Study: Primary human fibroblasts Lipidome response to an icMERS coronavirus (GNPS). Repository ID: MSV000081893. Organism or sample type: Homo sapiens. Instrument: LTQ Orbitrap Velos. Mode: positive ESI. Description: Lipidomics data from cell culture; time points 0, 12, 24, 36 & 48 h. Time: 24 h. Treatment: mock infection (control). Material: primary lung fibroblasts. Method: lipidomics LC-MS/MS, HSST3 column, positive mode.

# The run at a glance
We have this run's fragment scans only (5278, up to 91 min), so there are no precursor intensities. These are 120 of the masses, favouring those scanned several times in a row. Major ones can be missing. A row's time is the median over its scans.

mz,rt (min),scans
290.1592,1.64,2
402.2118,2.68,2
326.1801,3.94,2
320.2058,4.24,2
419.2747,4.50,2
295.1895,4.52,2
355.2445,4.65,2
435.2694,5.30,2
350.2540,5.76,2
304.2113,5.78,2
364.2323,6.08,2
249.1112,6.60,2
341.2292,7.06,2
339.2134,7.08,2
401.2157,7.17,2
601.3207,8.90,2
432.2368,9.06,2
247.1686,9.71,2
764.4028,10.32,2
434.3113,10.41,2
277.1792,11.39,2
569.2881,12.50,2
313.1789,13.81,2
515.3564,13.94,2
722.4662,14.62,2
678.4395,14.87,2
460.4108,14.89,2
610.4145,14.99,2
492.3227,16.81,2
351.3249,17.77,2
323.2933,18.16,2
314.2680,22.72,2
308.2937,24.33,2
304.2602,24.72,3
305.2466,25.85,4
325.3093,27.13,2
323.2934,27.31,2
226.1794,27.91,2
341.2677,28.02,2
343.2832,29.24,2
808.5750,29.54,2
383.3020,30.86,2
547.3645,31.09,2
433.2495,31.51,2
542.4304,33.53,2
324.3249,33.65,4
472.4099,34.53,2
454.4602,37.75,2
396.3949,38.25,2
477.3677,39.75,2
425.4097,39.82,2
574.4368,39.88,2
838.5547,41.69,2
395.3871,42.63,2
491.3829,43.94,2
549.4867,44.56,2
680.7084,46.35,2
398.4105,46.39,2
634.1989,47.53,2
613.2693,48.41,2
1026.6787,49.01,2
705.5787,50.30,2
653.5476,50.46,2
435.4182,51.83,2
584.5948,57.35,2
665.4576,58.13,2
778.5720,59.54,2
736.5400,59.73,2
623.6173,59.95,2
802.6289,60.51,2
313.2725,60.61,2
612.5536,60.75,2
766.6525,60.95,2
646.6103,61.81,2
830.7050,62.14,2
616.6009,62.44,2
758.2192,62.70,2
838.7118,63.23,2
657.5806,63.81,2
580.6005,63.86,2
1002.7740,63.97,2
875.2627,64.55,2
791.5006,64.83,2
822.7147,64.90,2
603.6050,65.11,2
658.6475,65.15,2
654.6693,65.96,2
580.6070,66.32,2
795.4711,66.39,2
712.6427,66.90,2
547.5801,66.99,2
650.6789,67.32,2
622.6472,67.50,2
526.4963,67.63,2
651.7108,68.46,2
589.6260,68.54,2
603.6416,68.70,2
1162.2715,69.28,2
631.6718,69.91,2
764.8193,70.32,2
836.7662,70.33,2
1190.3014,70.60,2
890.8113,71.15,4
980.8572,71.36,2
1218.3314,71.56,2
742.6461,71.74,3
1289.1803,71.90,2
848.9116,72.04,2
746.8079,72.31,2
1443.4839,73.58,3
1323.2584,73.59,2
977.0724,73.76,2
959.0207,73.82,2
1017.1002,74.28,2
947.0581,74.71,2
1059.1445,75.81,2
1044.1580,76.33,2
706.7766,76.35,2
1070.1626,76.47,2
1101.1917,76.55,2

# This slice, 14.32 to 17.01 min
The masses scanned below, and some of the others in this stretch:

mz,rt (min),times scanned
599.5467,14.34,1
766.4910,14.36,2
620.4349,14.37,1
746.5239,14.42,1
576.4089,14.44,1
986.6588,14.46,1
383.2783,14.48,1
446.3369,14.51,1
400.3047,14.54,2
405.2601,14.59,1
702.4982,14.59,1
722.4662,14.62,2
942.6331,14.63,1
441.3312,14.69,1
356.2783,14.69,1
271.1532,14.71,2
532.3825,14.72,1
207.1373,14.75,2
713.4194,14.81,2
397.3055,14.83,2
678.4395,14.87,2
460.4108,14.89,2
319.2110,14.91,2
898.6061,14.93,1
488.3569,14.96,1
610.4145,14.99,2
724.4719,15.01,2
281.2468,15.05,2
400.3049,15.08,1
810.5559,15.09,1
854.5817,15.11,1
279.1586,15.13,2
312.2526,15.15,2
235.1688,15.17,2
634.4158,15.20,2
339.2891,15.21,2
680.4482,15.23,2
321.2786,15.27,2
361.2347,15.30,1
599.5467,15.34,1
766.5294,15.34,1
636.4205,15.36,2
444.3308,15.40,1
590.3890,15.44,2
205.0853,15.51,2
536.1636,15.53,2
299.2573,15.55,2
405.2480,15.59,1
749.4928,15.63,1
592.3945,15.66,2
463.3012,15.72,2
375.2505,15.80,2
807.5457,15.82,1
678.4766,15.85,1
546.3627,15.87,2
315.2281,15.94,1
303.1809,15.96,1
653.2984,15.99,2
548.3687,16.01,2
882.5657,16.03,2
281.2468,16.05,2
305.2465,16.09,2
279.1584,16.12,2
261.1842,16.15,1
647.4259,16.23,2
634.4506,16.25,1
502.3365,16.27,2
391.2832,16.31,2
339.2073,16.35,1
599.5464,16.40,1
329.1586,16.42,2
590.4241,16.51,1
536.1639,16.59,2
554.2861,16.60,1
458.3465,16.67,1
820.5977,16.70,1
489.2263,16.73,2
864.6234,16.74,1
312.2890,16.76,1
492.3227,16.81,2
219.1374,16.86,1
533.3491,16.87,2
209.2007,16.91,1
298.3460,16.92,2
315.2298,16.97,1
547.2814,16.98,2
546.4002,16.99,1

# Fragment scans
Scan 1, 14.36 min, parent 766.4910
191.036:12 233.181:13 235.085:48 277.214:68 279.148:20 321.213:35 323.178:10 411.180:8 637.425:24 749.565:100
The ion is C38H72NO14+. A better scan would help confirm this.

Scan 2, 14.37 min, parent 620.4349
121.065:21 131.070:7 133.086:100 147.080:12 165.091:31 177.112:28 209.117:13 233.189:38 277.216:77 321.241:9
Tentatively CCCCCCCCc1ccc(OCCOCCOCCOCCOCCOCCOCCOCCOCCO)cc1 or a related isomer (C32H58O10, [M+NH4]+). Likely class: Benzene and substituted derivatives.
Assigned peaks: 121.065 C8H9O+; 131.070 C6H11O3+; 133.086 C6H13O3+; 147.080 C10H11O+; 165.091 C10H13O2+; 177.112 C8H17O4+; 209.117 C12H17O3+; 233.189 C16H25O+; 277.216 C18H29O2+; 321.241 C20H33O3+

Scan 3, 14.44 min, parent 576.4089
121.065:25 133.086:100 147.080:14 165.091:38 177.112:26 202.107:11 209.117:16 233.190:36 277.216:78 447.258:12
Tentatively Anapoe-X-114, CC(C)(C)CC(C)(C)c1ccc(OCCOCCOCCOCCOCCOCCOCCOCCO)cc1 or a related isomer (C30H54O9, [M+NH4]+). Likely class: Benzene and substituted derivatives.
Assigned peaks: 121.065 C8H9O+; 133.086 C6H13O3+; 147.080 C10H11O+; 165.091 C10H13O2+; 177.112 C8H17O4+; 202.107 C9H16NO4+; 209.117 C12H17O3+; 233.190 C16H25O+; 277.216 C18H29O2+; 447.258 C22H39O9+
Ranked candidates for C30H54O9 [M+NH4]+: Anapoe-X-114, CC(C)(C)CC(C)(C)c1ccc(OCCOCCOCCOCCOCCOCCOCCOCCO)cc1 0.36; other 0.64

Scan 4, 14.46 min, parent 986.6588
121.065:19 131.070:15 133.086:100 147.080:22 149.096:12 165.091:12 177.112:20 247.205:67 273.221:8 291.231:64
Tentatively CCCCCCCCCc1ccc(OCCOCCOCCOCCOCCOCCOCCOCCOCCOCCOCCOCCOCCOCCOCCOCCOCCO)cc1 or a related isomer (C49H92O18, [M+NH4]+).
Assigned peaks: 121.065 C8H9O+; 131.070 C6H11O3+; 133.086 C6H13O3+; 147.080 C10H11O+; 149.096 C10H13O+; 165.091 C10H13O2+; 177.112 C8H17O4+; 247.205 C17H27O+; 273.221 C19H29O+; 291.231 C19H31O2+
Ranked candidates for C49H92O18 [M+NH4]+: CCCCCCCCCc1ccc(OCCOCCOCCOCCOCCOCCOCCOCCOCCOCCOCCOCCOCCOCCOCCOCCOCCO)cc1 0.36; other 0.64

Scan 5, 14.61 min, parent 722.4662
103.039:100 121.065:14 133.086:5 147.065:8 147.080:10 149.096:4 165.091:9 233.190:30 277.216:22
Tentatively CCCCCCCCc1ccc(OCCOCCOCCOCCOCCOCCOCCOCCOCCOCCOCC(=O)O)cc1 or a related isomer (C36H64O13, [M+NH4]+).
Assigned peaks: 103.039 C4H7O3+; 121.065 C8H9O+; 133.086 C6H13O3+; 147.065 C6H11O4+; 147.080 C10H11O+; 165.091 C10H13O2+; 233.190 C16H25O+; 277.216 C18H29O2+

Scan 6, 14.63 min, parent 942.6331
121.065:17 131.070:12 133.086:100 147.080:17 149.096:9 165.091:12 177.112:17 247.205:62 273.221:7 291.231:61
Tentatively CCCCCCCCCc1ccc(OCCOCCOCCOCCOCCOCCOCCOCCOCCOCCOCCOCCOCCOCCOCCOCCO)cc1 or a related isomer (C47H88O17, [M+NH4]+).
Assigned peaks: 121.065 C8H9O+; 131.070 C6H11O3+; 133.086 C6H13O3+; 147.080 C10H11O+; 149.096 C10H13O+; 165.091 C10H13O2+; 177.112 C8H17O4+; 247.205 C17H27O+; 273.221 C19H29O+; 291.231 C19H31O2+
Ranked candidates for C47H88O17 [M+NH4]+: CCCCCCCCCc1ccc(OCCOCCOCCOCCOCCOCCOCCOCCOCCOCCOCCOCCOCCOCCOCCOCCO)cc1 0.19; CCCCCC(C)(CC)c1ccc(OCCOCCOCCOCCOCCOCCOCCOCCOCCOCCOCCOCCOCCOCCOCCOCCO)cc1 0.05; CCCCCCC(C)(C)c1ccc(OCCOCCOCCOCCOCCOCCOCCOCCOCCOCCOCCOCCOCCOCCOCCOCCO)cc1 0.04; CCCC(C)(CC(C)C)c1ccc(OCCOCCOCCOCCOCCOCCOCCOCCOCCOCCOCCOCCOCCOCCOCCOCCO)cc1 0.03; other 0.69

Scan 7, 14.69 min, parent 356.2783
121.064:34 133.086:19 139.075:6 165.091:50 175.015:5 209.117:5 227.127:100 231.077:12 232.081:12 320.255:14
Tentatively CC(C)(C)CC(C)(C)c1ccc(OCCOCCOCCO)cc1 or a related isomer (C20H34O4, [M+NH4]+). Likely class: Benzene and substituted derivatives.
Assigned peaks: 121.064 C8H9O+; 139.075 C8H11O2+; 165.091 C10H13O2+; 227.127 C12H19O4+
Ranked candidates for C20H34O4 [M+NH4]+: CC(C)(C)CC(C)(C)c1ccc(OCCOCCOCCO)cc1 0.46; CCCCCC(C)(C)c1ccc(OCCOCCOCCO)cc1 0.06; other 0.48

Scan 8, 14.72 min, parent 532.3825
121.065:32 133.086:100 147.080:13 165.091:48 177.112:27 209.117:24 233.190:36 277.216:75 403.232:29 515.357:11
Tentatively CC(C)(C)CC(C)(C)c1ccc(OCCOCCOCCOCCOCCOCCOCCO)cc1 or a related isomer (C28H50O8, [M+NH4]+).
Assigned peaks: 121.065 C8H9O+; 147.080 C10H11O+; 165.091 C10H13O2+; 209.117 C12H17O3+; 233.190 C16H25O+; 277.216 C18H29O2+; 403.232 C20H35O8+; 515.357 C28H51O8+ (loss of NH3)
Ranked candidates for C28H50O8 [M+NH4]+: CC(C)(C)CC(C)(C)c1ccc(OCCOCCOCCOCCOCCOCCOCCO)cc1 0.43; other 0.57

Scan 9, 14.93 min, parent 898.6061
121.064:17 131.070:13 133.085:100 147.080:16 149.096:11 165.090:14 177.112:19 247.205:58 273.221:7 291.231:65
Tentatively CCCCCCCCCc1ccc(OCCOCCOCCOCCOCCOCCOCCOCCOCCOCCOCCOCCOCCOCCOCCO)cc1 or a related isomer (C45H84O16, [M+NH4]+).
Assigned peaks: 121.064 C8H9O+; 131.070 C6H11O3+; 133.085 C6H13O3+; 147.080 C10H11O+; 149.096 C10H13O+; 165.090 C10H13O2+; 177.112 C8H17O4+; 247.205 C17H27O+; 273.221 C19H29O+; 291.231 C19H31O2+
Ranked candidates for C45H84O16 [M+NH4]+: CCCCCCCCCc1ccc(OCCOCCOCCOCCOCCOCCOCCOCCOCCOCCOCCOCCOCCOCCOCCO)cc1 0.16; CCCCCC(C)(CC)c1ccc(OCCOCCOCCOCCOCCOCCOCCOCCOCCOCCOCCOCCOCCOCCOCCO)cc1 0.04; other 0.80

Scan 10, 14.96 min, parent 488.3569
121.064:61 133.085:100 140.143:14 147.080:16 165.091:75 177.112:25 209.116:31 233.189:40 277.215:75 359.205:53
Tentatively CC(C)(C)CC(C)(C)c1ccc(OCCOCCOCCOCCOCCOCCO)cc1 or a related isomer (C26H46O7, [M+NH4]+).
Assigned peaks: 121.064 C8H9O+; 147.080 C10H11O+; 165.091 C10H13O2+; 209.116 C12H17O3+; 233.189 C16H25O+; 359.205 C18H31O7+
Ranked candidates for C26H46O7 [M+NH4]+: CC(C)(C)CC(C)(C)c1ccc(OCCOCCOCCOCCOCCOCCO)cc1 0.42; other 0.58

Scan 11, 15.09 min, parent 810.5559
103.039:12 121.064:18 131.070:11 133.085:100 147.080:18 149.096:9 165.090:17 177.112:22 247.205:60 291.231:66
Tentatively CCCCCCCCCc1ccc(OCCOCCOCCOCCOCCOCCOCCOCCOCCOCCOCCOCCOCCO)cc1 or a related isomer (C41H76O14, [M+NH4]+). Likely class: Phenol ethers.
Assigned peaks: 103.039 C4H7O3+; 121.064 C8H9O+; 131.070 C6H11O3+; 133.085 C6H13O3+; 147.080 C10H11O+; 149.096 C10H13O+; 165.090 C10H13O2+; 177.112 C8H17O4+; 247.205 C17H27O+; 291.231 C19H31O2+
Ranked candidates for C41H76O14 [M+NH4]+: CCCCCCCCCc1ccc(OCCOCCOCCOCCOCCOCCOCCOCCOCCOCCOCCOCCOCCO)cc1 0.28; CCC(C)CCC(CC)c1ccc(OCCOCCOCCOCCOCCOCCOCCOCCOCCOCCOCCOCCOCCO)cc1 0.06; CCCCCCC(C)(C)c1ccc(OCCOCCOCCOCCOCCOCCOCCOCCOCCOCCOCCOCCOCCO)cc1 0.05; CCCCCC(C)(CC)c1ccc(OCCOCCOCCOCCOCCOCCOCCOCCOCCOCCOCCOCCOCCO)cc1 0.04; other 0.57

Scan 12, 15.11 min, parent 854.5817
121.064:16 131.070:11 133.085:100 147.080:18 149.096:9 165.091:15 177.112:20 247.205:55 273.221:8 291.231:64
Tentatively CCCCCCCCCc1ccc(OCCOCCOCCOCCOCCOCCOCCOCCOCCOCCOCCOCCOCCOCCO)cc1 or a related isomer (C43H80O15, [M+NH4]+).
Assigned peaks: 121.064 C8H9O+; 131.070 C6H11O3+; 133.085 C6H13O3+; 147.080 C10H11O+; 149.096 C10H13O+; 165.091 C10H13O2+; 177.112 C8H17O4+; 247.205 C17H27O+; 273.221 C19H29O+; 291.231 C19H31O2+
Ranked candidates for C43H80O15 [M+NH4]+: CCCCCCCCCc1ccc(OCCOCCOCCOCCOCCOCCOCCOCCOCCOCCOCCOCCOCCOCCO)cc1 0.15; CCC(C)CCC(CC)c1ccc(OCCOCCOCCOCCOCCOCCOCCOCCOCCOCCOCCOCCOCCOCCO)cc1 0.04; CCCCCCC(C)(C)c1ccc(OCCOCCOCCOCCOCCOCCOCCOCCOCCOCCOCCOCCOCCOCCO)cc1 0.03; other 0.78

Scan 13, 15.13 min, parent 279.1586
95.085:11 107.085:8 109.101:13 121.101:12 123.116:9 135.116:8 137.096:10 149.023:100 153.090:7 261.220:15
Ion C16H23O4+, likely [M+H]+ of C16H22O4; structure open.
Assigned peaks: 95.085 C7H11+; 107.085 C8H11+; 109.101 C8H13+; 121.101 C9H13+; 123.116 C9H15+; 135.116 C10H15+; 137.096 C9H13O+; 149.023 C8H5O3+; 153.090 C9H13O2+

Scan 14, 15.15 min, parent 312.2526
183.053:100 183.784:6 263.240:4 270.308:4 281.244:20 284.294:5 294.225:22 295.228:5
Ion formula probably C18H34NO3+. A better scan would help confirm this. Much of the strong signal is not assigned to this ion.

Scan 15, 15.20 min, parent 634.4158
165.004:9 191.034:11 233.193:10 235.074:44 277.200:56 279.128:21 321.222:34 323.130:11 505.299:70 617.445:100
Ion C32H60NO11+, likely [M+NH4]+ of C32H56O11; structure open. A better scan would help confirm this.
Assigned peaks: 191.034 C10H7O4+; 235.074 C16H11O2+; 277.200 C14H29O5+; 321.222 C23H29O+; 505.299 C25H45O10+
Ranked candidates for C32H56O11 [M+NH4]+: CC(C)(C)CC(C)(C)c1ccc(OCCOCCOCCOCCOCCOCCOCCOCCOCC(=O)O)cc1 (in silico) 0.13; CCCCCCCCc1ccc(OCCOCCOCCOCCOCCOCCOCCOCCOCC(=O)O)cc1 0.06; CCCCCCCCc1ccccc1OCCOCCOCCOCCOCCOCCOCCOCCOCC(=O)O 0.03; other 0.78

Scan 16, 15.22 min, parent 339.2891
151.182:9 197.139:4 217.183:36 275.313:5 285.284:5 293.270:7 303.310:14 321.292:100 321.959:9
The ion is C21H39O3+. A better scan would help confirm this. Much of the strong signal is not assigned to this ion.

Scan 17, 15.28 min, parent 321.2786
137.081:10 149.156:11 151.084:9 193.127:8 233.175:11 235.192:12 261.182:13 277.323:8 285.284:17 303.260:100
The ion is C21H37O2+. A better scan would help confirm this. Much of the strong signal is not assigned to this ion.

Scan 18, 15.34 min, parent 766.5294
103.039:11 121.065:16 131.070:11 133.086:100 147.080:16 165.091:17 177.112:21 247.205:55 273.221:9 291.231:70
Tentatively CCCCCCCCCc1ccc(OCCOCCOCCOCCOCCOCCOCCOCCOCCOCCOCCOCCO)cc1 or a related isomer (C39H72O13, [M+NH4]+). Likely class: Phenol ethers.
Assigned peaks: 103.039 C4H7O3+; 121.065 C8H9O+; 131.070 C6H11O3+; 133.086 C6H13O3+; 147.080 C10H11O+; 165.091 C10H13O2+; 177.112 C8H17O4+; 247.205 C17H27O+; 273.221 C19H29O+; 291.231 C19H31O2+
Ranked candidates for C39H72O13 [M+NH4]+: CCCCCCCCCc1ccc(OCCOCCOCCOCCOCCOCCOCCOCCOCCOCCOCCOCCO)cc1 0.25; CCC(C)CCC(CC)c1ccc(OCCOCCOCCOCCOCCOCCOCCOCCOCCOCCOCCOCCO)cc1 0.04; CCCCCCC(C)(C)c1ccc(OCCOCCOCCOCCOCCOCCOCCOCCOCCOCCOCCOCCO)cc1 0.03; other 0.68

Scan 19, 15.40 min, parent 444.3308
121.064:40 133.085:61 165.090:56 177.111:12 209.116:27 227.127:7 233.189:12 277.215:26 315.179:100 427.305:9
Tentatively CC(C)(C)CC(C)(C)c1ccc(OCCOCCOCCOCCOCCO)cc1 (C24H42O6, [M+NH4]+).
Assigned peaks: 121.064 C8H9O+; 165.090 C10H13O2+; 209.116 C12H17O3+; 227.127 C12H19O4+; 233.189 C16H25O+; 315.179 C16H27O6+; 427.305 C24H43O6+ (loss of NH3)
Ranked candidates for C24H42O6 [M+NH4]+: CC(C)(C)CC(C)(C)c1ccc(OCCOCCOCCOCCOCCO)cc1 0.58; CCCCCC(C)(C)c1ccc(OCCOCCOCCOCCOCCO)cc1 0.04; other 0.38

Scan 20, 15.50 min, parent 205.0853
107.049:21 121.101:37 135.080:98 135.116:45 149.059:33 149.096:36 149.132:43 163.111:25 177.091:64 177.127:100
The ion is C12H13O3+.
Assigned peaks: 107.049 C7H7O+ (loss of C5H6O2); 121.101 C9H13+ (loss of C3O3); 135.080 C9H11O+ (loss of C3H2O2); 149.059 C9H9O2+ (loss of C3H4O); 149.096 C10H13O+ (loss of C2O2); 177.091 C11H13O2+ (loss of CO)

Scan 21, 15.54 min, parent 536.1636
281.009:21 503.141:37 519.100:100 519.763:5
Likely siloxane background ion. A better scan would help confirm this.

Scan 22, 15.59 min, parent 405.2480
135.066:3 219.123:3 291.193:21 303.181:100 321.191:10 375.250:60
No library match. Candidate ion formulas, none certain: C21H33N4O4+ 0.19.

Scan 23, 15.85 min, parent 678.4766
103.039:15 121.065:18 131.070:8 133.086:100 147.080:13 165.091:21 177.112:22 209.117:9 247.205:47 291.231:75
Tentatively CCCCCCCCCc1ccc(OCCOCCOCCOCCOCCOCCOCCOCCOCCOCCO)cc1 or a related isomer (C35H64O11, [M+NH4]+).
Assigned peaks: 103.039 C4H7O3+; 121.065 C8H9O+; 131.070 C6H11O3+; 133.086 C6H13O3+; 147.080 C10H11O+; 165.091 C10H13O2+; 177.112 C8H17O4+; 209.117 C12H17O3+; 247.205 C17H27O+; 291.231 C19H31O2+
Ranked candidates for C35H64O11 [M+NH4]+: CCCCCCCCCc1ccc(OCCOCCOCCOCCOCCOCCOCCOCCOCCOCCO)cc1 0.22; CC(C)CC(C)CC(C)c1ccc(OCCOCCOCCOCCOCCOCCOCCOCCOCCOCCO)cc1 0.06; CCC(C)CCC(CC)c1ccc(OCCOCCOCCOCCOCCOCCOCCOCCOCCOCCO)cc1 0.06; CCCCCCC(C)(C)c1ccc(OCCOCCOCCOCCOCCOCCOCCOCCOCCOCCO)cc1 0.04; CC(C)CCCCCCc1ccc(OCCOCCOCCOCCOCCOCCOCCOCCOCCOCCO)cc1 0.03; other 0.59

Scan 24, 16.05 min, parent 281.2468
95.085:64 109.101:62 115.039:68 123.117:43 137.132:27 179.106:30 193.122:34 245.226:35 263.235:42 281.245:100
The ion is C18H33O2+.
Assigned peaks: 95.085 C7H11+; 109.101 C8H13+; 123.117 C9H15+; 137.132 C10H17+; 245.226 C18H29+ (loss of 2 H2O); 263.235 C18H31O+ (loss of H2O); 281.245 precursor

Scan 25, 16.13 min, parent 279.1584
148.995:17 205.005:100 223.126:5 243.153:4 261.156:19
The ion is C16H23O4+. A better scan would help confirm this. Much of the strong signal is not assigned to this ion.

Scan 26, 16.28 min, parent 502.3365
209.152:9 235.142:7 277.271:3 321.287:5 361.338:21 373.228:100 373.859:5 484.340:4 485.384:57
The ion is C26H48NO8+. A better scan would help confirm this. Much of the strong signal is not assigned to this ion.

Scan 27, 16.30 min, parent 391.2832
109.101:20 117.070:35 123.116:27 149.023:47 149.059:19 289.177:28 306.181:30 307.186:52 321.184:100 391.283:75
Ion formula probably C24H39O4+. A better scan would help confirm this.
Assigned peaks: 109.101 C8H13+; 117.070 C9H9+; 123.116 C9H15+; 149.023 C8H5O3+; 149.059 C9H9O2+; 306.181 C18H26O4+•; 391.283 precursor
Ranked candidates for C24H38O4 [M+H]+: Bis(2-ethylhexyl) terephthalate, CCCCC(CC)COC(=O)c1ccc(C(=O)OCC(CC)CCCC)cc1 0.08; bis(2-ethylhexyl) benzene-1,3-dicarboxylate, CCCCC(CC)COC(=O)c1cccc(C(=O)OCC(CC)CCCC)c1 0.07; other 0.85

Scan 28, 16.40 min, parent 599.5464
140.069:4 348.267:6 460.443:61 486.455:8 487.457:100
Ion C35H67N8+, likely [M+H]+ of C35H66N8; structure open. A better scan would help confirm this.
Assigned peaks: 487.457 C30H57N5+•
Ranked candidates for C35H66N8 [M+H]+: CC(C)(C)CC(C)(C)Nc1nc2nc(n1)N(C1CC(C)(C)NC(C)(C)C1)CCCCCCN2C1CC(C)(C)NC(C)(C)C1 0.20; Cc1nc(NC2CCCCC2)nc(N(CCCCCCN(C)C2CC(C)(C)NC(C)(C)C2)C2CC(C)(C)NC(C)(C)C2)n1 0.05; other 0.75

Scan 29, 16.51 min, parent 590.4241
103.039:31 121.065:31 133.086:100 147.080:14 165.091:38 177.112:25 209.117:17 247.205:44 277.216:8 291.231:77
Tentatively CCCCCCCCCc1ccc(OCCOCCOCCOCCOCCOCCOCCOCCO)cc1 or a related isomer (C31H56O9, [M+NH4]+).
Assigned peaks: 103.039 C4H7O3+; 121.065 C8H9O+; 147.080 C10H11O+; 165.091 C10H13O2+; 209.117 C12H17O3+; 247.205 C17H27O+; 277.216 C18H29O2+; 291.231 C19H31O2+
Ranked candidates for C31H56O9 [M+NH4]+: CCCCCCCCCc1ccc(OCCOCCOCCOCCOCCOCCOCCOCCO)cc1 0.17; CCCCCCC(C)(C)c1ccc(OCCOCCOCCOCCOCCOCCOCCOCCO)cc1 0.11; other 0.72

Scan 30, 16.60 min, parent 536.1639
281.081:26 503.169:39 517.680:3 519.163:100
Likely siloxane background ion. A better scan would help confirm this.

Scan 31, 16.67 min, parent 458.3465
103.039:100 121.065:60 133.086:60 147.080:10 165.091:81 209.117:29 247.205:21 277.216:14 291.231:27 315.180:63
Tentatively CCCCCCC(C)(C)c1ccc(OCCOCCOCCOCCOCCO)cc1 or a related isomer (C25H44O6, [M+NH4]+).
Assigned peaks: 103.039 C4H7O3+; 121.065 C8H9O+; 147.080 C10H11O+; 165.091 C10H13O2+; 209.117 C12H17O3+; 247.205 C17H27O+; 315.180 C16H27O6+
Ranked candidates for C25H44O6 [M+NH4]+: CCCCCCC(C)(C)c1ccc(OCCOCCOCCOCCOCCO)cc1 0.27; CCCCCCCCCc1ccc(OCCOCCOCCOCCOCCO)cc1 0.16; other 0.57

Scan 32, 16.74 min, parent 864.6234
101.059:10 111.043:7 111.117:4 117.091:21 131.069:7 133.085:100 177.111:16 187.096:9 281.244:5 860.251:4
Tentatively CCCCCCCCCCCCOCCOCCOCCOCCOCCOCCOCCOCCOCCOCCOCCOCCOCCOCCOCCO or a related isomer (C42H86O16, [M+NH4]+).
Assigned peaks: 101.059 C5H9O2+; 111.043 C6H7O2+; 111.117 C8H15+; 117.091 C6H13O2+; 131.069 C6H11O3+; 133.085 C6H13O3+; 177.111 C8H17O4+; 187.096 C9H15O4+
Ranked candidates for C42H86O16 [M+NH4]+: CCCCCCCCCCCCOCCOCCOCCOCCOCCOCCOCCOCCOCCOCCOCCOCCOCCOCCOCCO 0.26; other 0.74

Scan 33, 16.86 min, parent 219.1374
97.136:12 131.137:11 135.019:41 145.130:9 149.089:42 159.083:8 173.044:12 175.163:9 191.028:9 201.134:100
The ion is C14H19O2+. A better scan would help confirm this. Much of the strong signal is not assigned to this ion.

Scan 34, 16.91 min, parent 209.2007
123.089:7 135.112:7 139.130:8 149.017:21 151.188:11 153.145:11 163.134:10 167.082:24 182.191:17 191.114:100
The ion is C13H25N2+. A better scan would help confirm this. Much of the strong signal is not assigned to this ion.

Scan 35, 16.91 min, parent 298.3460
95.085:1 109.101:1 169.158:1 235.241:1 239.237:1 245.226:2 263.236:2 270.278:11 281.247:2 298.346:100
The ion is C20H44N+.

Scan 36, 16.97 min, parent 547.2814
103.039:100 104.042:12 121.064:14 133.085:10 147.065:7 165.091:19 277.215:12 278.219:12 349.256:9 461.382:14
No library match. Candidate ion formulas, none certain: C29H43N2O6S+ 0.11. By mass alone: 103.039 C4H7O3+.

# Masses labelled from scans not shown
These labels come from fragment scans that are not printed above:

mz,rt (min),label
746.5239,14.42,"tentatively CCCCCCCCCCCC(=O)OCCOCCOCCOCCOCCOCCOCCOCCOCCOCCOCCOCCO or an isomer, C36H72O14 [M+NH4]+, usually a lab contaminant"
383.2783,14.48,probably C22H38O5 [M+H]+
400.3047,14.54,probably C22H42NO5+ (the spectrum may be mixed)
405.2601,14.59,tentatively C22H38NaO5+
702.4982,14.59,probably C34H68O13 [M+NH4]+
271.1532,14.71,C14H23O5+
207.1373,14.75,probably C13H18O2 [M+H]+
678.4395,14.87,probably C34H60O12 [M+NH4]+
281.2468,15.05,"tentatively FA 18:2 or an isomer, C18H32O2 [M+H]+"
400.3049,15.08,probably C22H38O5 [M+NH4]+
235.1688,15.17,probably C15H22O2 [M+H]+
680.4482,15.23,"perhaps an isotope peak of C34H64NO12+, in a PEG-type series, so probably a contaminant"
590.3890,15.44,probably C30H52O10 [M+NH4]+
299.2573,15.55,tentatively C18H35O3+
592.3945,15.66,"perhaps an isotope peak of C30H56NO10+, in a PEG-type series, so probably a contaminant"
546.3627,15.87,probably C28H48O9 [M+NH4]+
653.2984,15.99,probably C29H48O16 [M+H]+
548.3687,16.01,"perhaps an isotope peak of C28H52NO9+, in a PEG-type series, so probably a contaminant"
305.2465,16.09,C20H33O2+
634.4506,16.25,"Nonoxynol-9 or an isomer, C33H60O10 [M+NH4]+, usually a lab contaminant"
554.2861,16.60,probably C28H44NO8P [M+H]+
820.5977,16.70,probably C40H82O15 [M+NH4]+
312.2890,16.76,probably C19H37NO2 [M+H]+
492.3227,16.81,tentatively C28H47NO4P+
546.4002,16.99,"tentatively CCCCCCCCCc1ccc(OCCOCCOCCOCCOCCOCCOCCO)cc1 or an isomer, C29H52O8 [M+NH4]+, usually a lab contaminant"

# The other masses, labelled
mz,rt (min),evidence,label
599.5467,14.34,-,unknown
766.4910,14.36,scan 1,probably C38H72NO14+
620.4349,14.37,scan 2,"tentatively CCCCCCCCc1ccc(OCCOCCOCCOCCOCCOCCOCCOCCOCCO)cc1 or an isomer, C32H58O10 [M+NH4]+, usually a lab contaminant"
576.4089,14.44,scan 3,"tentatively Anapoe-X-114 or an isomer, C30H54O9 [M+NH4]+, usually a lab contaminant"
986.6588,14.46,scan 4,"tentatively CCCCCCCCCc1ccc(OCCOCCOCCOCCOCCOCCOCCOCCOCCOCCOCCOCCOCCOCCOCCOCCOCCO)cc1 or an isomer, C49H92O18 [M+NH4]+, usually a lab contaminant"
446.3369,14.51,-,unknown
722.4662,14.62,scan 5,"tentatively CCCCCCCCc1ccc(OCCOCCOCCOCCOCCOCCOCCOCCOCCOCCOCC(=O)O)cc1 or an isomer, C36H64O13 [M+NH4]+, usually a lab contaminant"
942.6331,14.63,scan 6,"tentatively CCCCCCCCCc1ccc(OCCOCCOCCOCCOCCOCCOCCOCCOCCOCCOCCOCCOCCOCCOCCOCCO)cc1 or an isomer, C47H88O17 [M+NH4]+, usually a lab contaminant"
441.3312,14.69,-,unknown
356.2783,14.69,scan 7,"tentatively CC(C)(C)CC(C)(C)c1ccc(OCCOCCOCCO)cc1 or an isomer, C20H34O4 [M+NH4]+, usually a lab contaminant"
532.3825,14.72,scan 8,"tentatively CC(C)(C)CC(C)(C)c1ccc(OCCOCCOCCOCCOCCOCCOCCO)cc1 or an isomer, C28H50O8 [M+NH4]+, usually a lab contaminant"
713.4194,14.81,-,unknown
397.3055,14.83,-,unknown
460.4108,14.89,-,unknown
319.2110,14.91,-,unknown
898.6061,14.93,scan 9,"tentatively CCCCCCCCCc1ccc(OCCOCCOCCOCCOCCOCCOCCOCCOCCOCCOCCOCCOCCOCCOCCO)cc1 or an isomer, C45H84O16 [M+NH4]+, usually a lab contaminant"
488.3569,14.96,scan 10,"tentatively CC(C)(C)CC(C)(C)c1ccc(OCCOCCOCCOCCOCCOCCO)cc1 or an isomer, C26H46O7 [M+NH4]+, usually a lab contaminant"
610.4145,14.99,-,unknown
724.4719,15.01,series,"likely an ethoxylated polymer, in a series with steps of C2H4O"
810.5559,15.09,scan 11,"tentatively CCCCCCCCCc1ccc(OCCOCCOCCOCCOCCOCCOCCOCCOCCOCCOCCOCCOCCO)cc1 or an isomer, C41H76O14 [M+NH4]+, usually a lab contaminant"
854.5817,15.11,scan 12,"tentatively CCCCCCCCCc1ccc(OCCOCCOCCOCCOCCOCCOCCOCCOCCOCCOCCOCCOCCOCCO)cc1 or an isomer, C43H80O15 [M+NH4]+, usually a lab contaminant"
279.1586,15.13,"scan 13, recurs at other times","probably C16H22O4 [M+H]+ (perhaps background, or a peak's tail)"
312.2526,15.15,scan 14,tentatively C18H34NO3+ (the spectrum may be mixed)
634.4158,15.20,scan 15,probably C32H56O11 [M+NH4]+
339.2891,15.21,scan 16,probably C21H39O3+ (the spectrum may be mixed)
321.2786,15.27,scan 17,probably C21H37O2+ (the spectrum may be mixed)
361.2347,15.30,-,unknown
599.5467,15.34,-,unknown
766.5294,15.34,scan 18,"tentatively CCCCCCCCCc1ccc(OCCOCCOCCOCCOCCOCCOCCOCCOCCOCCOCCOCCO)cc1 or an isomer, C39H72O13 [M+NH4]+, usually a lab contaminant"
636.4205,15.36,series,"likely an ethoxylated polymer, in a series with steps of C2H4O"
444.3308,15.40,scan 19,"tentatively CC(C)(C)CC(C)(C)c1ccc(OCCOCCOCCOCCOCCO)cc1, C24H42O6 [M+NH4]+, usually a lab contaminant"
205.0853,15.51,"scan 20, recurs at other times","C12H13O3+ (perhaps background, or a peak's tail)"
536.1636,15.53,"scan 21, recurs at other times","probably a siloxane background ion (perhaps background, or a peak's tail)"
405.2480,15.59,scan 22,unknown
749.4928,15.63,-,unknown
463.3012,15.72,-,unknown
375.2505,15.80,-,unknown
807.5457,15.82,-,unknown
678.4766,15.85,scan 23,"tentatively CCCCCCCCCc1ccc(OCCOCCOCCOCCOCCOCCOCCOCCOCCOCCO)cc1 or an isomer, C35H64O11 [M+NH4]+, usually a lab contaminant"
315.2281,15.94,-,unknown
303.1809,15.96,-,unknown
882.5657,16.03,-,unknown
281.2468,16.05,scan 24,C18H33O2+
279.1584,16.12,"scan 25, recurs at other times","probably C16H23O4+ (the spectrum may be mixed) (perhaps background, or a peak's tail)"
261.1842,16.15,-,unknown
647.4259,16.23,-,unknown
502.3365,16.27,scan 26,probably C26H48NO8+ (the spectrum may be mixed)
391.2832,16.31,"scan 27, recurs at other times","tentatively C24H39O4+ (perhaps background, or a peak's tail)"
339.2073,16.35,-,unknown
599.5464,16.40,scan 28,probably C35H66N8 [M+H]+
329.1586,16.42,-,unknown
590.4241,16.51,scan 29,"tentatively CCCCCCCCCc1ccc(OCCOCCOCCOCCOCCOCCOCCOCCO)cc1 or an isomer, C31H56O9 [M+NH4]+, usually a lab contaminant"
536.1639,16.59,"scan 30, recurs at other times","probably a siloxane background ion (perhaps background, or a peak's tail)"
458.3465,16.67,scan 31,"tentatively CCCCCCC(C)(C)c1ccc(OCCOCCOCCOCCOCCO)cc1 or an isomer, C25H44O6 [M+NH4]+, usually a lab contaminant"
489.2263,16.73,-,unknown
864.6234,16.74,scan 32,"tentatively CCCCCCCCCCCCOCCOCCOCCOCCOCCOCCOCCOCCOCCOCCOCCOCCOCCOCCOCCO or an isomer, C42H86O16 [M+NH4]+, usually a lab contaminant"
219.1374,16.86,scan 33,probably C14H19O2+ (the spectrum may be mixed)
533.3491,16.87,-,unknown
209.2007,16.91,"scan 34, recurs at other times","probably C13H25N2+ (the spectrum may be mixed) (perhaps background, or a peak's tail)"
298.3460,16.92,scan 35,probably C20H44N+
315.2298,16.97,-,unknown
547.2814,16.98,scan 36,unknown